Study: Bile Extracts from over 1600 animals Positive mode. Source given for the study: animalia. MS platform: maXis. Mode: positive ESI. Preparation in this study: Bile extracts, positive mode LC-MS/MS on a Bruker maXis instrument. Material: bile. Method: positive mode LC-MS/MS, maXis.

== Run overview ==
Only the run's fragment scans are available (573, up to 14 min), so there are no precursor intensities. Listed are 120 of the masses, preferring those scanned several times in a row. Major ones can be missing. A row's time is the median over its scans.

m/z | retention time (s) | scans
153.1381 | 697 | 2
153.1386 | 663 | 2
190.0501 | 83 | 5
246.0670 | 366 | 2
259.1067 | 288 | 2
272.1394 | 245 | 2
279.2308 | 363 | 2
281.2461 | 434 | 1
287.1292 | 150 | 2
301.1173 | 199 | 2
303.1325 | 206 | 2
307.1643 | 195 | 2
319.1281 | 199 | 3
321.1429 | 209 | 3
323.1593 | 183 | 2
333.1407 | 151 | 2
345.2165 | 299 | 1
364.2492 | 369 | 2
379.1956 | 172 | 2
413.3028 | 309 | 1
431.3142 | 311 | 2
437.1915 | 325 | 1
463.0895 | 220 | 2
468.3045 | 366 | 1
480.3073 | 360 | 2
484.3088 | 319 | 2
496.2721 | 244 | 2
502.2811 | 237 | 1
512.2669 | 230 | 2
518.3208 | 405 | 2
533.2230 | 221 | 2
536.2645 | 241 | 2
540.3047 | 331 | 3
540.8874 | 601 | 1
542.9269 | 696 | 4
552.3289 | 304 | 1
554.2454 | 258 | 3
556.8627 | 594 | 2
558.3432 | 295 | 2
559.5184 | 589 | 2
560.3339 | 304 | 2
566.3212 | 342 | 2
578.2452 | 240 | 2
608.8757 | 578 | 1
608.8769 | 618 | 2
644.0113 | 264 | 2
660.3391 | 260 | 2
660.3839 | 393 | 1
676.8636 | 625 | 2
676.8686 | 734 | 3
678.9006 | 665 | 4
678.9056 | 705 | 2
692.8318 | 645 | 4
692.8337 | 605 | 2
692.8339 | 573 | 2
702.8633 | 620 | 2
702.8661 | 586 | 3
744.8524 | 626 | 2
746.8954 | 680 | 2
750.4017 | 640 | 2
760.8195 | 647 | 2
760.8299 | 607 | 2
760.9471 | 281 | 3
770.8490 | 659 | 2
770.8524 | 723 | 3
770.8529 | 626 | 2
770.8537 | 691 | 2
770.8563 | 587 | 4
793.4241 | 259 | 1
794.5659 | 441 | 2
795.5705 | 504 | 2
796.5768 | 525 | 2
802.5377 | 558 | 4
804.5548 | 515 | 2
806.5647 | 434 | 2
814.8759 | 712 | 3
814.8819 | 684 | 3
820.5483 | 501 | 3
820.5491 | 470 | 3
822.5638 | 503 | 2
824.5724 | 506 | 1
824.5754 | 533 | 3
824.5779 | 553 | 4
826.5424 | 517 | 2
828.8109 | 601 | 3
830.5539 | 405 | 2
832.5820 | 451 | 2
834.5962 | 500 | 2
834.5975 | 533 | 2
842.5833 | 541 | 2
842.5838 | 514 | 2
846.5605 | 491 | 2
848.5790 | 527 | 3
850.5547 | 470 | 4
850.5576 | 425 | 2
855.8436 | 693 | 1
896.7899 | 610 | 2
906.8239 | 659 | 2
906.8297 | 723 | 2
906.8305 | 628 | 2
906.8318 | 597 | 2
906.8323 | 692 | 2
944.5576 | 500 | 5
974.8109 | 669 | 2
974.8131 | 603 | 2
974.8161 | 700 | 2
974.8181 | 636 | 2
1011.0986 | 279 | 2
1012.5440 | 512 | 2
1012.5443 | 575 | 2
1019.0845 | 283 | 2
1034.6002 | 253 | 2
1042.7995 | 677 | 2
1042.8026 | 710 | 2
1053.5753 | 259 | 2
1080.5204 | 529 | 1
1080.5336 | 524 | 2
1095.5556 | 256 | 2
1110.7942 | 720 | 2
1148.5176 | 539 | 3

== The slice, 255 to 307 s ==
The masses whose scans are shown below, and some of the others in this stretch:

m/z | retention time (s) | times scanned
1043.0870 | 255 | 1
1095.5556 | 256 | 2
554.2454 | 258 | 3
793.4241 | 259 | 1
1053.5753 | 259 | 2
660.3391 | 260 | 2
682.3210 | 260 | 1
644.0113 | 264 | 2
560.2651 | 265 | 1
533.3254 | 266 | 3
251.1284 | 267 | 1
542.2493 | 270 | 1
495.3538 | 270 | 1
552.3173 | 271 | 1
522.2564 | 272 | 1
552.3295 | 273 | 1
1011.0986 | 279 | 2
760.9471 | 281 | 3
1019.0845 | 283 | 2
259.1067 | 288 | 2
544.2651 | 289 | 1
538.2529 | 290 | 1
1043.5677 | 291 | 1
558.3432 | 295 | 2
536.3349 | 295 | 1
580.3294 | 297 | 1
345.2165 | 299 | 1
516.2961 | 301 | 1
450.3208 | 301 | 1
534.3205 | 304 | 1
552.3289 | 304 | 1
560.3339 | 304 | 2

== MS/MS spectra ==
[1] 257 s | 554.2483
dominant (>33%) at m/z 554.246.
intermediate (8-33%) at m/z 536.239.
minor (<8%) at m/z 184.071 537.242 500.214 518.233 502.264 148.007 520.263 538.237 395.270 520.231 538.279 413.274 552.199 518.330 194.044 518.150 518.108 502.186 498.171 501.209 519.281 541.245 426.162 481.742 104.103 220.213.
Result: Neutral losses: H2O to 536.239, H2S to 520.263, 3 H2O to 500.214.

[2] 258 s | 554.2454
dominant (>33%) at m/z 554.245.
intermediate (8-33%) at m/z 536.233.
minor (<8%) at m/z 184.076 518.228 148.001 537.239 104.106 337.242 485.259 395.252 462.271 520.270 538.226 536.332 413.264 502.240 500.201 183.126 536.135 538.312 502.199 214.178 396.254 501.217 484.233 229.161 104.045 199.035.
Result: Neutral losses: H2O to 536.233, 2 H2O to 518.228. Low-mass fragments fit 104.106 C5H14NO+. Possible markers: 104.106 (choline). Ranked ion formulas (unconfirmed): C27H37N3NaO8+ 0.27.

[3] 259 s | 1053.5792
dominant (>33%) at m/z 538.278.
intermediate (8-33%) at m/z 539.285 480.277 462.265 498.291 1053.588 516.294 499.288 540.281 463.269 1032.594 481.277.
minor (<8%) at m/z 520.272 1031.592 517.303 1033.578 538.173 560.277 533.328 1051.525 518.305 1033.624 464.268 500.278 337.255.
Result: Composition C52H90N2NaO14S2+; not identified further. Much of the strong signal is not assigned to this ion.

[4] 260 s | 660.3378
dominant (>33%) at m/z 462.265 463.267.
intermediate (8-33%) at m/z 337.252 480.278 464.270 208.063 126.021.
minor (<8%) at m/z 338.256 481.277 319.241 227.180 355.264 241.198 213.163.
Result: Ion formula probably C32H54NO11S+.
Annotated peaks:
319.241: C24H31+
208.063: C7H14NO4S+
126.021: C2H8NO3S+

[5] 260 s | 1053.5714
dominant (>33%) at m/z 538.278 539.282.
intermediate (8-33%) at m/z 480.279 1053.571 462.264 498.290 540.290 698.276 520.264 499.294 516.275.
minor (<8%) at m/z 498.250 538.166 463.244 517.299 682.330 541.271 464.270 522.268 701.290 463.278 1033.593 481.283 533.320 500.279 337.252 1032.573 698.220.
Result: Composition C52H90N2NaO14S2+; not identified further. Much of the strong signal is not assigned to this ion.

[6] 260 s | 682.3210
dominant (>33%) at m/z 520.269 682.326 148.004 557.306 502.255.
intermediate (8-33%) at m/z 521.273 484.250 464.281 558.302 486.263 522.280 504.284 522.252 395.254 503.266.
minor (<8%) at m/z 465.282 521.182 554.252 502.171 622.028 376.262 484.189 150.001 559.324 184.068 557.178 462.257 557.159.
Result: Likely formula C32H53NO11S ([M+Na]+, ion C32H53NNaO11S+). Likely class: Steroids and steroid derivatives.
Structure candidates for C32H53NO11S [M+Na]+, most likely first:
14% CC(CCC(=O)NCCS(=O)(=O)O)C1CCC2C3C(=O)CC4CC(OC5OC(CO)C(O)C(O)C5O)CCC4(C)C3CCC12C (in silico)
4% CC(CCC(=O)NCCS(=O)(=O)O)C1CCC2C3C(OC4OC(CO)C(O)C(O)C4O)CC4CC(=O)CCC4(C)C3CCC12C (in silico)
82% other
Annotated peaks:
682.326: C32H53NNaO11S+ precursor
521.182: C24H34NaO9S+
520.269: C26H43NNaO6S+

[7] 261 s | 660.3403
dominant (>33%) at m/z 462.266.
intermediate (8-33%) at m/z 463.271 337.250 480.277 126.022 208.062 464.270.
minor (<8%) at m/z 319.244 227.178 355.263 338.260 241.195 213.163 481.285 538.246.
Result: Elutes with scan 6, and together they fit one molecule, C32H53NO11S, as [M+Na]+ there and [M+H]+ here. The ion is then C32H54NO11S+.
Annotated peaks:
480.277: C26H42NO5S+
337.250: C24H33O+
241.195: C18H25+
227.178: C17H23+
213.163: C16H21+
208.062: C7H14NO4S+
126.022: C2H8NO3S+

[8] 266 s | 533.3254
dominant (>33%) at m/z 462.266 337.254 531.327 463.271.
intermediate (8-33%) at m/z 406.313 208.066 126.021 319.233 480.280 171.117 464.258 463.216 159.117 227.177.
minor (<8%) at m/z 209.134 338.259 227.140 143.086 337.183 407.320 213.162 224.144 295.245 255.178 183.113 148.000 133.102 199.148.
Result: [M+NH4]+ of C26H45NO7S; best candidate, uncertain: Taurocholic acid, CC(CCC(=O)NCCS(=O)(=O)O)C1CCC2C3C(O)CC4CC(O)CCC4(C)C3CC(O)C12C. Likely class: Steroids and steroid derivatives.
Structure candidates for C26H45NO7S [M+NH4]+, most likely first:
55% Taurocholic acid, CC(CCC(=O)NCCS(=O)(=O)O)C1CCC2C3C(O)CC4CC(O)CCC4(C)C3CC(O)C12C
15% CC(CCC(=O)NCCS(=O)(=O)O)C1CCC2C3(O)CCC4CC(O)CCC4(C)C3CC(O)C12C
6% CC(CCC(=O)NCCS(=O)(=O)O)C1CCC2C3CC(O)C4CC(O)CCC4(C)C3CC(O)C12C
5% CC1CC(O)CC2CC(O)C3C(CC(O)C4(C)C(C(C)CCC(=O)NCCS(=O)(=O)O)CCC34)C12
19% other
Annotated peaks:
480.280: C26H42NO5S+ (loss of 2 H2O + NH3)
462.266: C26H40NO4S+
407.320: C22H47O4S+
295.245: C19H35S+
255.178: C15H27OS+
227.177: C17H23+
213.162: C16H21+
209.134: C13H21S+
199.148: C15H19+
183.113: C9H15N2O2+
171.117: C13H15+
159.117: C12H15+
143.086: C11H11+
133.102: C10H13+
126.021: C2H8NO3S+

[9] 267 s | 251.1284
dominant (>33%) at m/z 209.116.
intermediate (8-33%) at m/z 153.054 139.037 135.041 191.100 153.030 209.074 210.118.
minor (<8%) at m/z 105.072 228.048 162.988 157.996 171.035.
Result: Ranked ion formulas (unconfirmed): C14H19O4+ 0.53. If right, neutral C14H18O4, [M+H]+. If C14H19O4+: assigned ions: 209.116 C12H17O3+, 153.054 C8H9O3+, 139.037 C7H7O3+.

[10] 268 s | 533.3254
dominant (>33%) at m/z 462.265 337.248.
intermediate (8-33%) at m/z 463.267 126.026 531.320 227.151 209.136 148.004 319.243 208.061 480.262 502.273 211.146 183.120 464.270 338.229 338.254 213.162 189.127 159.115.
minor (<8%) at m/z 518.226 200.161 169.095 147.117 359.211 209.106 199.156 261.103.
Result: [M+NH4]+ of C26H45NO7S; best candidate, uncertain: Taurocholic acid, CC(CCC(=O)NCCS(=O)(=O)O)C1CCC2C3C(O)CC4CC(O)CCC4(C)C3CC(O)C12C. Likely class: Steroids and steroid derivatives.
Structure candidates for C26H45NO7S [M+NH4]+, most likely first:
69% Taurocholic acid, CC(CCC(=O)NCCS(=O)(=O)O)C1CCC2C3C(O)CC4CC(O)CCC4(C)C3CC(O)C12C
12% CC(CCC(=O)NCCS(=O)(=O)O)C1CCC2C3(O)CCC4CC(O)CCC4(C)C3CC(O)C12C
19% other
Annotated peaks:
462.265: C26H40NO4S+
213.162: C16H21+
209.106: C14H13N2+
189.127: C13H17O+
183.120: C11H19S+
169.095: C8H13N2O2+
159.115: C12H15+
147.117: C11H15+

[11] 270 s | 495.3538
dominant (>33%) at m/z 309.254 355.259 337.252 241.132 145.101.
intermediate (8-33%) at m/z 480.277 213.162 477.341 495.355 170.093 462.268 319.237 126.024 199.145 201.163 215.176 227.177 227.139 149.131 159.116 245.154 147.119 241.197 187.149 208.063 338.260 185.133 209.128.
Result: Neutral losses: H2O to 477.341. Ranked ion formulas (unconfirmed): C26H47N4O5+ 0.35; C31H47N2O3+ 0.13.

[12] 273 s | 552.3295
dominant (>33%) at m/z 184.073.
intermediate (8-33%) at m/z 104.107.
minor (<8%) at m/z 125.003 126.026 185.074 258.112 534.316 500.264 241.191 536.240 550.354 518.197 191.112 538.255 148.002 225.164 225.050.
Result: A weak lead: LPC 18:2;O2, C26H50NO9P, [M+H]+.
Annotated peaks:
534.316: C26H49NO8P+ (loss of H2O)
104.107: C5H14NO+

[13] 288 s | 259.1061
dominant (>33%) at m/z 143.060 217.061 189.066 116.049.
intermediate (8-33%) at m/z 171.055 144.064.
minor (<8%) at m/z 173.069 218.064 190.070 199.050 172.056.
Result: Ion formula probably C14H15N2O3+.
Annotated peaks:
217.061: C11H9N2O3+ (loss of C3H6)
199.050: C11H7N2O2+ (loss of C3H8O)
189.066: C10H9N2O2+ (loss of C4H6O)
173.069: C10H9N2O+ (loss of C4H6O2)
171.055: C10H7N2O+ (loss of C4H8O2)
143.060: C9H7N2+
116.049: C8H6N+

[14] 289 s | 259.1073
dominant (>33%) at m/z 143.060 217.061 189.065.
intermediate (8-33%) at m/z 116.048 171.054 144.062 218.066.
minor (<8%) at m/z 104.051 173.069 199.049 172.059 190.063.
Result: Ion formula probably C14H15N2O3+.
Annotated peaks:
217.061: C11H9N2O3+ (loss of C3H6)
199.049: C11H7N2O2+ (loss of C3H8O)
189.065: C10H9N2O2+ (loss of C4H6O)
173.069: C10H9N2O+ (loss of C4H6O2)
171.054: C10H7N2O+ (loss of C4H8O2)
143.060: C9H7N2+
116.048: C8H6N+

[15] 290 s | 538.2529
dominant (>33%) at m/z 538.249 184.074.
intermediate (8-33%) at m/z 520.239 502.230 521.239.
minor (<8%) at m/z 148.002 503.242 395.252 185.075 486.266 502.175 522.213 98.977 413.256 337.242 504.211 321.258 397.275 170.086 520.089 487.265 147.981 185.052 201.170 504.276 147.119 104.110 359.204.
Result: Neutral losses: H2O to 520.239, 2 H2O to 502.230.

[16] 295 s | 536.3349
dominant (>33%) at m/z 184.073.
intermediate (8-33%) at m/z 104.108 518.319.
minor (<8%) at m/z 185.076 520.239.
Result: A weak lead: LPC 18:2;O, C26H50NO8P, [M+H]+.
Annotated peaks:
518.319: C26H49NO7P+ (loss of H2O)
104.108: C5H14NO+

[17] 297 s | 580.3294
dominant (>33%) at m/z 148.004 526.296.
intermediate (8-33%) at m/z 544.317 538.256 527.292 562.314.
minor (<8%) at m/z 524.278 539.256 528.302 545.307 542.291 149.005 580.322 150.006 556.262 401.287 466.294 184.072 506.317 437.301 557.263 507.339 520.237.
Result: Likely formula C29H51NO7S ([M+Na]+, ion C29H51NNaO7S+). Likely class: Steroids and steroid derivatives.
Structure candidates for C29H51NO7S [M+Na]+, most likely first:
10% CC(CCCC(C)C1CCC2C3C(O)CC4CC(O)CCC4(C)C3CC(O)C12C)C(=O)NCCS(=O)(=O)O
90% other
Annotated peaks:
580.322: C29H51NNaO7S+ precursor
562.314: C29H49NNaO6S+ (loss of H2O)
528.302: C27H46NO7S+ (loss of C2H5Na)

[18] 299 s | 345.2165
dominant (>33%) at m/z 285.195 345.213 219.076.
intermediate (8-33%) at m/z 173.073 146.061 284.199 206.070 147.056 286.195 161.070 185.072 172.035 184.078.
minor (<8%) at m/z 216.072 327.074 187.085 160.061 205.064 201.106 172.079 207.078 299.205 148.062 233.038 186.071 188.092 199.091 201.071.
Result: Likely formula C20H28N2O3 ([M+H]+, ion C20H29N2O3+).
Annotated peaks:
345.213: C20H29N2O3+ precursor
285.195: C18H25N2O+ (loss of C2H4O2)
284.199: C19H26NO+ (loss of CH3NO2)
219.076: C11H11N2O3+
207.078: C10H11N2O3+
187.085: C11H11N2O+
185.072: C11H9N2O+
161.070: C9H9N2O+
147.056: C8H7N2O+
146.061: C9H8NO+

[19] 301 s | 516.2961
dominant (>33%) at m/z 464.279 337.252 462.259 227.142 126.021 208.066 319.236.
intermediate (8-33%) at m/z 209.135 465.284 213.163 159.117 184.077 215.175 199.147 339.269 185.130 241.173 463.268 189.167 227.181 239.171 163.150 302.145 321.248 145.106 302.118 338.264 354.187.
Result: Composition C26H46NO7S+; not identified further. Likely class: Steroids and steroid derivatives.
Annotated peaks:
463.268: C23H43O7S+ (loss of C3H3N)
354.187: C18H28NO6+
227.142: C16H19O+
213.163: C16H21+
209.135: C13H21S+
199.147: C15H19+
189.167: C11H25S+
159.117: C12H15+
145.106: C8H17S+
126.021: C2H8NO3S+

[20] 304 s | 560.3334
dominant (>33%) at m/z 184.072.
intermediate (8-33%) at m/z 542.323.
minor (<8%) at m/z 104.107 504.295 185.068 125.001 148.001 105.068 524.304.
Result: Likely formula C28H50NO8P ([M+H]+, ion C28H51NO8P+). Likely class: Glycerophospholipids.
Annotated peaks:
542.323: C28H49NO7P+ (loss of H2O)
125.001: C2H6O4P+
104.107: C5H14NO+

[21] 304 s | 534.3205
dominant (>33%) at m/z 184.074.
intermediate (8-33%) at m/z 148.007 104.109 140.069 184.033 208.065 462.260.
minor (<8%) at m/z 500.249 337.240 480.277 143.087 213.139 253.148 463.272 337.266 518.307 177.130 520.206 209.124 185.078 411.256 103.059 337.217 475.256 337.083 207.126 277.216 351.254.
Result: Ion formula probably C26H49NO8P+. Likely class: Glycerophospholipids.
Annotated peaks:
462.260: C22H41NO7P+ (loss of C4H8O)
140.069: C7H10NO2+

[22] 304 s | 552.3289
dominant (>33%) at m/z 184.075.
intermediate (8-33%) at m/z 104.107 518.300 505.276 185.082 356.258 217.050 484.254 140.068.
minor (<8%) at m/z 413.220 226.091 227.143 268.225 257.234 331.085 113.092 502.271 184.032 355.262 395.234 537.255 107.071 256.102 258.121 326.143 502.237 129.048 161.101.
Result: Likely formula C26H50NO9P ([M+H]+, ion C26H51NO9P+). Likely class: Glycerophospholipids. This scan alone may not settle the call.
Annotated peaks:
268.225: C16H30NO2+
227.143: C16H19O+
217.050: C12H9O4+
107.071: C4H11O3+
104.107: C5H14NO+

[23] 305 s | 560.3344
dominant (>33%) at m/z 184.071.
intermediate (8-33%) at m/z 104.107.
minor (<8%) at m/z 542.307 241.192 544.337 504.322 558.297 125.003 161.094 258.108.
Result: Ion formula probably C28H51NO8P+. Likely class: Glycerophospholipids.
Annotated peaks:
104.107: C5H14NO+

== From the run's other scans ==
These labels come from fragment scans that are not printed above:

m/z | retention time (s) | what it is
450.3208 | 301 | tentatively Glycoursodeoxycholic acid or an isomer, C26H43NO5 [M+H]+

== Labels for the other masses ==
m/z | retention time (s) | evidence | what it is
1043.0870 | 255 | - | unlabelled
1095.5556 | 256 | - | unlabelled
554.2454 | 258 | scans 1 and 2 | unlabelled
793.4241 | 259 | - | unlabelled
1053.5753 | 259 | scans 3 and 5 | probably C52H90N2NaO14S2+ (the spectrum may be mixed)
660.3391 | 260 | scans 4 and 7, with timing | probably [M+H]+ of the molecule that gives 682.3210 (C32H53NO11S)
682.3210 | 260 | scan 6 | probably C32H53NO11S [M+Na]+
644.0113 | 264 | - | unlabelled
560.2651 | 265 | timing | probably [M+2Na-H]+ of the molecule that gives 533.3254 (tentatively Taurocholic acid)
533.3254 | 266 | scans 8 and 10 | tentatively Taurocholic acid, C26H45NO7S [M+NH4]+
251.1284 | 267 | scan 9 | unlabelled
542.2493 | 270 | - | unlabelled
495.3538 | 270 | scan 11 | unlabelled
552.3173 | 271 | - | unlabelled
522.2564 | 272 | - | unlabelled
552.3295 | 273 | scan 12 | tentatively LPC 18:2;O2, C26H50NO9P [M+H]+
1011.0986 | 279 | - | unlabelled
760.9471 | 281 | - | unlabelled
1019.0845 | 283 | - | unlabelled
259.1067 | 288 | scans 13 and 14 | tentatively C14H15N2O3+
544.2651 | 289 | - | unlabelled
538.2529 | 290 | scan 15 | unlabelled
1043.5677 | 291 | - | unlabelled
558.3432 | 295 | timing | probably [M+H]+ of the molecule that gives 580.3294 (C29H51NO7S)
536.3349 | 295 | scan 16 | tentatively LPC 18:2;O, C26H50NO8P [M+H]+
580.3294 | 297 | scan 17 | probably C29H51NO7S [M+Na]+
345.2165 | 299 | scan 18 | probably C20H28N2O3 [M+H]+
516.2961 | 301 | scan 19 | C26H46NO7S+
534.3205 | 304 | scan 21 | tentatively C26H49NO8P+
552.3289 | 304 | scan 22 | probably C26H50NO9P [M+H]+
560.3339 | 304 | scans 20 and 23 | probably C28H50NO8P [M+H]+

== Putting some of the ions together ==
- At 260 s, 2 masses probably come from one molecule, C32H53NO11S: 682.3210 [M+Na]+ and 660.3391 [M+H]+.
- At 266 s, 2 masses probably come from one molecule, tentatively Taurocholic acid (C26H45NO7S): 533.3254 [M+NH4]+ and 560.2651 [M+2Na-H]+.
- At 297 s, 2 masses probably come from one molecule, C29H51NO7S: 580.3294 [M+Na]+ and 558.3432 [M+H]+.